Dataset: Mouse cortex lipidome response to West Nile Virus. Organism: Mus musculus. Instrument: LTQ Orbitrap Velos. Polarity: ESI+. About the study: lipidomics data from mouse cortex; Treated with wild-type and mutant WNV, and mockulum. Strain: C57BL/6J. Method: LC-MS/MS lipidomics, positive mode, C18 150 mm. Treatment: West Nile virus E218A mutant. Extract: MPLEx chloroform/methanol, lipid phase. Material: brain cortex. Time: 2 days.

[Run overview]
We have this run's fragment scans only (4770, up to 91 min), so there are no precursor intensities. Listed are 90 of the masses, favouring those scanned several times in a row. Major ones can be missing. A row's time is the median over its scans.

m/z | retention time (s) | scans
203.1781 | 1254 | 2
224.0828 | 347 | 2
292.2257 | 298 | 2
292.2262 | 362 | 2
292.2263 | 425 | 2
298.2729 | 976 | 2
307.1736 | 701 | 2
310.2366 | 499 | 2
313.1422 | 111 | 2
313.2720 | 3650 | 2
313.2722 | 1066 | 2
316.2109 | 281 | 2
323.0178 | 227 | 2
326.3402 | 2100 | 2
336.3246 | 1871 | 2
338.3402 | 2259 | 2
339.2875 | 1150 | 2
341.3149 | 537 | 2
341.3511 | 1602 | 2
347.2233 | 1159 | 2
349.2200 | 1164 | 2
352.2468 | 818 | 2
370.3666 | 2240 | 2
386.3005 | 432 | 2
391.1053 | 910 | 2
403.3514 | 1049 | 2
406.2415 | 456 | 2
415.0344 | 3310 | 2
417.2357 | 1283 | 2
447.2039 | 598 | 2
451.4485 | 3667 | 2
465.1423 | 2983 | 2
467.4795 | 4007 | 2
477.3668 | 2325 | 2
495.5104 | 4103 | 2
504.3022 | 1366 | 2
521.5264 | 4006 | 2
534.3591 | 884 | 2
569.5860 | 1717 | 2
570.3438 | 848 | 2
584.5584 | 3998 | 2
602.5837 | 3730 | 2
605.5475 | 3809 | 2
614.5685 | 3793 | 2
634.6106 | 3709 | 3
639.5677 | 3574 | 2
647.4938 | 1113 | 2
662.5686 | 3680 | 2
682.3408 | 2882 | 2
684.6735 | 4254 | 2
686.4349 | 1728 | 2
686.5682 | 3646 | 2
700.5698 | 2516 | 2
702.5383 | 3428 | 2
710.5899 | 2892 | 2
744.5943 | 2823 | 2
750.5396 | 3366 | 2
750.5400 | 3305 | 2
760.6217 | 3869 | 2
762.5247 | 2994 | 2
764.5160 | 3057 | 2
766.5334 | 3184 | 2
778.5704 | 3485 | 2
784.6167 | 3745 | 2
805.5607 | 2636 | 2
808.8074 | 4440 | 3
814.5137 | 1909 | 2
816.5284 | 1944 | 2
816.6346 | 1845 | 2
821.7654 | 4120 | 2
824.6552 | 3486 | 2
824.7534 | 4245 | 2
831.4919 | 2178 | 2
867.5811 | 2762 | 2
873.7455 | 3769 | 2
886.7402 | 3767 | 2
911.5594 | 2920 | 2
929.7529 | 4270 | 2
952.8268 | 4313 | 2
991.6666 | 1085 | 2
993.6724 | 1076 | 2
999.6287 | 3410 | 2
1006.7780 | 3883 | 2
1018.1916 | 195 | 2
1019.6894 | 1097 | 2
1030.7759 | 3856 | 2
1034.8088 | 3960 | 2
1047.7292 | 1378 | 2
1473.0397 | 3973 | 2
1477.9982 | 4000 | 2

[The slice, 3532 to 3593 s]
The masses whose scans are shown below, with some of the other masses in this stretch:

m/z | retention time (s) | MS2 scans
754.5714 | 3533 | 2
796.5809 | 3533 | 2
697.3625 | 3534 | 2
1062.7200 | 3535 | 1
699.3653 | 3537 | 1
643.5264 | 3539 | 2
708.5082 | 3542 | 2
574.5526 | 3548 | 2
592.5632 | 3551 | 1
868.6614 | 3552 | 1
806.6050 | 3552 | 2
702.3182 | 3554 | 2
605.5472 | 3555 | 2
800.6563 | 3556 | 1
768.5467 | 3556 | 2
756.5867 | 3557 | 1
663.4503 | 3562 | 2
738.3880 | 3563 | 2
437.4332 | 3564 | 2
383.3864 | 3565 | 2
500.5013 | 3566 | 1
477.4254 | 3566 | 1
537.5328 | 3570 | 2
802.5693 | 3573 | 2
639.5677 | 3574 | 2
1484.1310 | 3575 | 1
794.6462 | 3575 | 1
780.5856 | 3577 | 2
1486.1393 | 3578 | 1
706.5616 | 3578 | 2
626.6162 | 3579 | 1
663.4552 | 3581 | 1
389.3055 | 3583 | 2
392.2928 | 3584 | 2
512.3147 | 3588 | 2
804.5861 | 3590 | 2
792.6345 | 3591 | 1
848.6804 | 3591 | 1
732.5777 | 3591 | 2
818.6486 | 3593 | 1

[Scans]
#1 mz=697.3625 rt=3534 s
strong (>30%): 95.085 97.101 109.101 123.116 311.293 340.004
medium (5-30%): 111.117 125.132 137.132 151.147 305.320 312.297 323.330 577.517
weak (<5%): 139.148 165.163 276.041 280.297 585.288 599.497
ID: By mass alone: 151.147 C11H19+, 137.132 C10H17+, 125.132 C9H17+, 123.116 C9H15+, 111.117 C8H15+, 109.101 C8H13+, 97.101 C7H13+, 95.085 C7H11+.

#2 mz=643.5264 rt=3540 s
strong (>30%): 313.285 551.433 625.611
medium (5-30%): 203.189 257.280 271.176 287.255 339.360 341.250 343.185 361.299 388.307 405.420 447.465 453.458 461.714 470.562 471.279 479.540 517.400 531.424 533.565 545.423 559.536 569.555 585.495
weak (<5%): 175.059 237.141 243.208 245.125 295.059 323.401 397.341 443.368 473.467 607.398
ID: Composition C41H71O5+; not identified further. This scan alone may not settle the call.

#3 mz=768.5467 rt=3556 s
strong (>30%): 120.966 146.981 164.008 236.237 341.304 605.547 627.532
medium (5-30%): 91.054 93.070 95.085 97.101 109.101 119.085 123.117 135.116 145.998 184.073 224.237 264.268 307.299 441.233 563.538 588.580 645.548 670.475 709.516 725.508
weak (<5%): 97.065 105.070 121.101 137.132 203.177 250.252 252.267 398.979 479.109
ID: Composition C41H80NNaO8P+; not identified further.
Peak assignments: 91.054 C7H7+; 93.070 C7H9+; 95.085 C7H11+; 97.065 C6H9O+; 97.101 C7H13+; 105.070 C8H9+; 109.101 C8H13+; 119.085 C9H11+; 121.101 C9H13+; 123.117 C9H15+; 135.116 C10H15+; 137.132 C10H17+; 145.998 C2H6NNaO3P+; 146.981 C2H5NaO4P+; 164.008 C2H8NNaO4P+; 224.237 C15H30N+; 236.237 C16H30N+; 250.252 C17H32N+; 264.268 C18H34N+; 307.299 C21H39O+; 341.304 C21H41O3+; 627.532 C39H72NaO4+; 670.475 C35H70NNaO7P+ (C6H10O lost); 709.516 C41H74O7P+; 725.508 C39H75NaO8P+ (C2H5N lost)

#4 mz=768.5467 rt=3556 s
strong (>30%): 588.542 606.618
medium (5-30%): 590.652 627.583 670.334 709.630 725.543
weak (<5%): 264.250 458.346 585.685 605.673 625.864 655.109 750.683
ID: Lipid PE 36:1 (C41H80NO8P, [M+Na]+); chains and positions are not fixed. This scan alone may not settle the call.
Peak assignments: 606.618 C40H80NO2+; 627.583 C39H80O3P+; 725.543 C40H79NaO7P+ (HNCO lost)

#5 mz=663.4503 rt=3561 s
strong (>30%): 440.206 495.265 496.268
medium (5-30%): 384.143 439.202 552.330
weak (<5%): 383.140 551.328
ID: [M+H]+ of C42H63O4P; best candidate, uncertain: Tris(2,4-di-tert-butylphenyl)phosphate, CC(C)(C)c1ccc(OP(=O)(Oc2ccc(C(C)(C)C)cc2C(C)(C)C)Oc2ccc(C(C)(C)C)cc2C(C)(C)C)c(C(C)(C)C)c1. Some main peaks are unassigned, so the spectrum may be mixed.

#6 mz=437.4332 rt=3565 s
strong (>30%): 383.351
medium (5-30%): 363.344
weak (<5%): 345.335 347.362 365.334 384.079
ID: Tentative composition C29H57O2+. This ion alone may not settle the call. Some main peaks are unassigned, so the spectrum may be mixed.

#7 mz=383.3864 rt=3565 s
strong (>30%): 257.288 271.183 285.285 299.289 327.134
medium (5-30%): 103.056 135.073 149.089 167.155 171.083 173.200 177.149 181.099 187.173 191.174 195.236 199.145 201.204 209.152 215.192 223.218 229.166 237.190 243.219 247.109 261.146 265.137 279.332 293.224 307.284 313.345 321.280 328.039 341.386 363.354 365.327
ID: Tentative composition C25H51O2+. Some main peaks are unassigned, so the spectrum may be mixed.

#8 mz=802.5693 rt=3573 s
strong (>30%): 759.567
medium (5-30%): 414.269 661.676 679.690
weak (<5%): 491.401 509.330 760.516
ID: Ion C45H82NNaO7P+, likely [M+Na]+ of C45H82NO7P; structure open. This scan alone may not settle the call.
Peak assignments: 759.567 C44H81NaO6P+ (HNCO lost)

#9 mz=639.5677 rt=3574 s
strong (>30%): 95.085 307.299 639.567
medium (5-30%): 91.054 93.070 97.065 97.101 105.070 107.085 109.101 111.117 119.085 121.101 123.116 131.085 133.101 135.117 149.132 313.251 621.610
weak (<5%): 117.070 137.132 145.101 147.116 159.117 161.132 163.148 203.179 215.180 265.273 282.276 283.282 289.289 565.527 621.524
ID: Tentative composition C43H75O3+.
Peak assignments: 91.054 C7H7+; 93.070 C7H9+; 95.085 C7H11+; 97.065 C6H9O+; 97.101 C7H13+; 105.070 C8H9+; 107.085 C8H11+; 109.101 C8H13+; 111.117 C8H15+; 119.085 C9H11+; 121.101 C9H13+; 123.116 C9H15+; 131.085 C10H11+; 133.101 C10H13+; 135.117 C10H15+; 147.116 C11H15+; 149.132 C11H17+; 307.299 C21H39O+; 313.251 C22H33O+; 639.567 C43H75O3+ (precursor)

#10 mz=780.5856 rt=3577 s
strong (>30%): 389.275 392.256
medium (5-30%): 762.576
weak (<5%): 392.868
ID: Comes out with scan 8, and the two masses fit one molecule, C45H82NO7P, as [M+Na]+ there and [M+H]+ here. That would make the ion C45H83NO7P+.
Peak assignments: 762.576 C45H81NO6P+ (H2O lost)

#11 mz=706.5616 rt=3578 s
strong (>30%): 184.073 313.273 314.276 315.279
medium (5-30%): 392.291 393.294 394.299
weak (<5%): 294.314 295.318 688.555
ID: Tentative composition C39H79NO7P+. The selected precursor is its M+2 isotope peak.

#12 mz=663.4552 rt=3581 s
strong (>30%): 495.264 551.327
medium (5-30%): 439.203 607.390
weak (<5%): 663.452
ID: Likely Tris(2,4-di-tert-butylphenyl)phosphate, CC(C)(C)c1ccc(OP(=O)(Oc2ccc(C(C)(C)C)cc2C(C)(C)C)Oc2ccc(C(C)(C)C)cc2C(C)(C)C)c(C(C)(C)C)c1 (C42H63O4P, [M+H]+). Class: Organic phosphoric acids and derivatives.
Structure candidates for C42H63O4P [M+H]+, most likely first: 80% Tris(2,4-di-tert-butylphenyl)phosphate, CC(C)(C)c1ccc(OP(=O)(Oc2ccc(C(C)(C)C)cc2C(C)(C)C)Oc2ccc(C(C)(C)C)cc2C(C)(C)C)c(C(C)(C)C)c1; 4% tris(3,5-ditert-butylphenyl) phosphate, CC(C)(C)c1cc(OP(=O)(Oc2cc(C(C)(C)C)cc(C(C)(C)C)c2)Oc2cc(C(C)(C)C)cc(C(C)(C)C)c2)cc(C(C)(C)C)c1; 16% not listed
Peak assignments: 439.203 C26H32O4P+; 495.264 C30H40O4P+; 551.327 C34H48O4P+; 607.390 C38H56O4P+ (C4H8 lost); 663.452 C42H64O4P+ (precursor)

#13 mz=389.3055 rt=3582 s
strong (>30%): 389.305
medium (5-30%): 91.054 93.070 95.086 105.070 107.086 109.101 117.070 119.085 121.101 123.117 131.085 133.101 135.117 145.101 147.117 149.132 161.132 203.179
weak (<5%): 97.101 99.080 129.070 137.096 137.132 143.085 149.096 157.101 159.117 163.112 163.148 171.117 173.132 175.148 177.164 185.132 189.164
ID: Composition C25H41O3+; not identified further.
Peak assignments: 91.054 C7H7+; 93.070 C7H9+; 95.086 C7H11+; 97.101 C7H13+; 99.080 C6H11O+; 105.070 C8H9+; 107.086 C8H11+; 109.101 C8H13+; 117.070 C9H9+; 119.085 C9H11+; 121.101 C9H13+; 123.117 C9H15+; 129.070 C10H9+; 131.085 C10H11+; 133.101 C10H13+; 135.117 C10H15+; 137.096 C9H13O+; 137.132 C10H17+; 143.085 C11H11+; 145.101 C11H13+; 147.117 C11H15+; 149.096 C10H13O+; 149.132 C11H17+; 157.101 C12H13+; 159.117 C12H15+; 161.132 C12H17+; 163.112 C11H15O+; 163.148 C12H19+; 171.117 C13H15+; 173.132 C13H17+; 175.148 C13H19+; 177.164 C13H21+; 185.132 C14H17+; 189.164 C14H21+; 203.179 C15H23+; 389.305 C25H41O3+ (precursor)

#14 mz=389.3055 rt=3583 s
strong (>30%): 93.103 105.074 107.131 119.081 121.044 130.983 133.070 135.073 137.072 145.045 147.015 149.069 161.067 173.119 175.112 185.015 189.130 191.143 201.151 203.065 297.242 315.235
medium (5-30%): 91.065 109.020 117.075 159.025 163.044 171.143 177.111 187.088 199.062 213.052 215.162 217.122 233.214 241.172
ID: Composition C25H41O3+; not identified further. This scan alone may not settle the call. Some main peaks are unassigned, so the spectrum may be mixed.

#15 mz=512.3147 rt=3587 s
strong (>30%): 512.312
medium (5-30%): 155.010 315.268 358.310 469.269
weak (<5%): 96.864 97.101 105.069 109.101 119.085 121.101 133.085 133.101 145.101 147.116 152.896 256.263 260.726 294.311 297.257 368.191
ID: By mass alone: 147.116 C11H15+, 145.101 C11H13+, 133.101 C10H13+, 121.101 C9H13+, 119.085 C9H11+, 109.101 C8H13+, 105.069 C8H9+, 97.101 C7H13+.

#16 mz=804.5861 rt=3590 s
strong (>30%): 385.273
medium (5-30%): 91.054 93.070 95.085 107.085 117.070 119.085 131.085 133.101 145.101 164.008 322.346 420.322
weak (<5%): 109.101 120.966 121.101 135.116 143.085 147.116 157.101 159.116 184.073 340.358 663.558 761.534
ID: C47H82NO7P, [M+H]+: PE O-42:7 or an isomer (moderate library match).
Peak assignments: 91.054 C7H7+; 93.070 C7H9+; 95.085 C7H11+; 107.085 C8H11+; 109.101 C8H13+; 117.070 C9H9+; 119.085 C9H11+; 121.101 C9H13+; 131.085 C10H11+; 133.101 C10H13+; 135.116 C10H15+; 143.085 C11H11+; 145.101 C11H13+; 147.116 C11H15+; 157.101 C12H13+; 159.116 C12H15+; 184.073 C5H15NO4P+; 322.346 C22H44N+; 340.358 C22H46NO+; 385.273 C25H37O3+; 420.322 C22H47NO4P+

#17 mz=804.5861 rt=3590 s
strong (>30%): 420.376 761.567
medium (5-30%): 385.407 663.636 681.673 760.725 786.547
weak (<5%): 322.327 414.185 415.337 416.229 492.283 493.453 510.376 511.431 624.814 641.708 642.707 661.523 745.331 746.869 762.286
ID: Composition C47H83NO7P+; not identified further. This scan alone may not settle the call.
Peak assignments: 761.567 C45H80NO6P+•

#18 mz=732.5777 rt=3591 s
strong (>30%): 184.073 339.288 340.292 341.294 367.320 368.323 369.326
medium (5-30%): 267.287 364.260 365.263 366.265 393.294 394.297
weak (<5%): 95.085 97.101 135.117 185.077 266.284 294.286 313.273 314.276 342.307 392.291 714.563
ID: Tentative composition C41H81NO7P+. The selected precursor is its M+2 isotope peak.

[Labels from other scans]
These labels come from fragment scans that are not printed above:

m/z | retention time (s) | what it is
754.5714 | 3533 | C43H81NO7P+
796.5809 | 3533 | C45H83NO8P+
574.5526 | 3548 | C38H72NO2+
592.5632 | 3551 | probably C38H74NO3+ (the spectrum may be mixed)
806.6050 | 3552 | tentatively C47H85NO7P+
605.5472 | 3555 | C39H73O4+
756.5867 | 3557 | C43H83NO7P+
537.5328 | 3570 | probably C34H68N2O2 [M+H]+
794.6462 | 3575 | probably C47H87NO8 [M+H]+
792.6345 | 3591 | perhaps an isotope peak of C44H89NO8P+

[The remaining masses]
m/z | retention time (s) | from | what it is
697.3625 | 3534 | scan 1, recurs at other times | not assigned (perhaps background, or a peak's tail)
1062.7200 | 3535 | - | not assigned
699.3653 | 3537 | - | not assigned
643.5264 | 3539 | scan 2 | probably C41H71O5+
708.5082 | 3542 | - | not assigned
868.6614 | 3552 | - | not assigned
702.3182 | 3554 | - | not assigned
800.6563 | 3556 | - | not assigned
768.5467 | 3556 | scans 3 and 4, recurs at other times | likely PE 36:1, C41H80NO8P [M+Na]+ (perhaps background, or a peak's tail)
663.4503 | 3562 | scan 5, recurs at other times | tentatively Tris(2,4-di-tert-butylphenyl)phosphate, C42H63O4P [M+H]+ (the spectrum may be mixed), usually a lab contaminant (perhaps background, or a peak's tail)
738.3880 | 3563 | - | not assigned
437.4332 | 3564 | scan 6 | tentatively C29H57O2+ (the spectrum may be mixed)
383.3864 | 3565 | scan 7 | tentatively C25H51O2+ (the spectrum may be mixed)
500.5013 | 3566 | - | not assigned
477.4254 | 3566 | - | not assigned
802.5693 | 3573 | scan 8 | probably C45H82NO7P [M+Na]+
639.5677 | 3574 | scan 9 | tentatively C43H75O3+
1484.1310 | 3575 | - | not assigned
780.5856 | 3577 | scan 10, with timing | probably [M+H]+ of the molecule that gives 802.5693 (C45H82NO7P)
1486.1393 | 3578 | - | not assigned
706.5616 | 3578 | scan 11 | perhaps an isotope peak of C39H79NO7P+
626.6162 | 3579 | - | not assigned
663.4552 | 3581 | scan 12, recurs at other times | likely Tris(2,4-di-tert-butylphenyl)phosphate, C42H63O4P [M+H]+, usually a lab contaminant (perhaps background, or a peak's tail)
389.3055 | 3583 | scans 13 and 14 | C25H41O3+
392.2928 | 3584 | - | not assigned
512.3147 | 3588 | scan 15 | not assigned
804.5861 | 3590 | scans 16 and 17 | tentatively PE O-42:7 or an isomer, C47H82NO7P [M+H]+
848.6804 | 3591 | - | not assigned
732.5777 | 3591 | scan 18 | perhaps an isotope peak of C41H81NO7P+
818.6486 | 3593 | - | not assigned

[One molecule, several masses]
- At 3573 s, 2 masses probably come from one molecule, C45H82NO7P: 802.5693 [M+Na]+ and 780.5856 [M+H]+.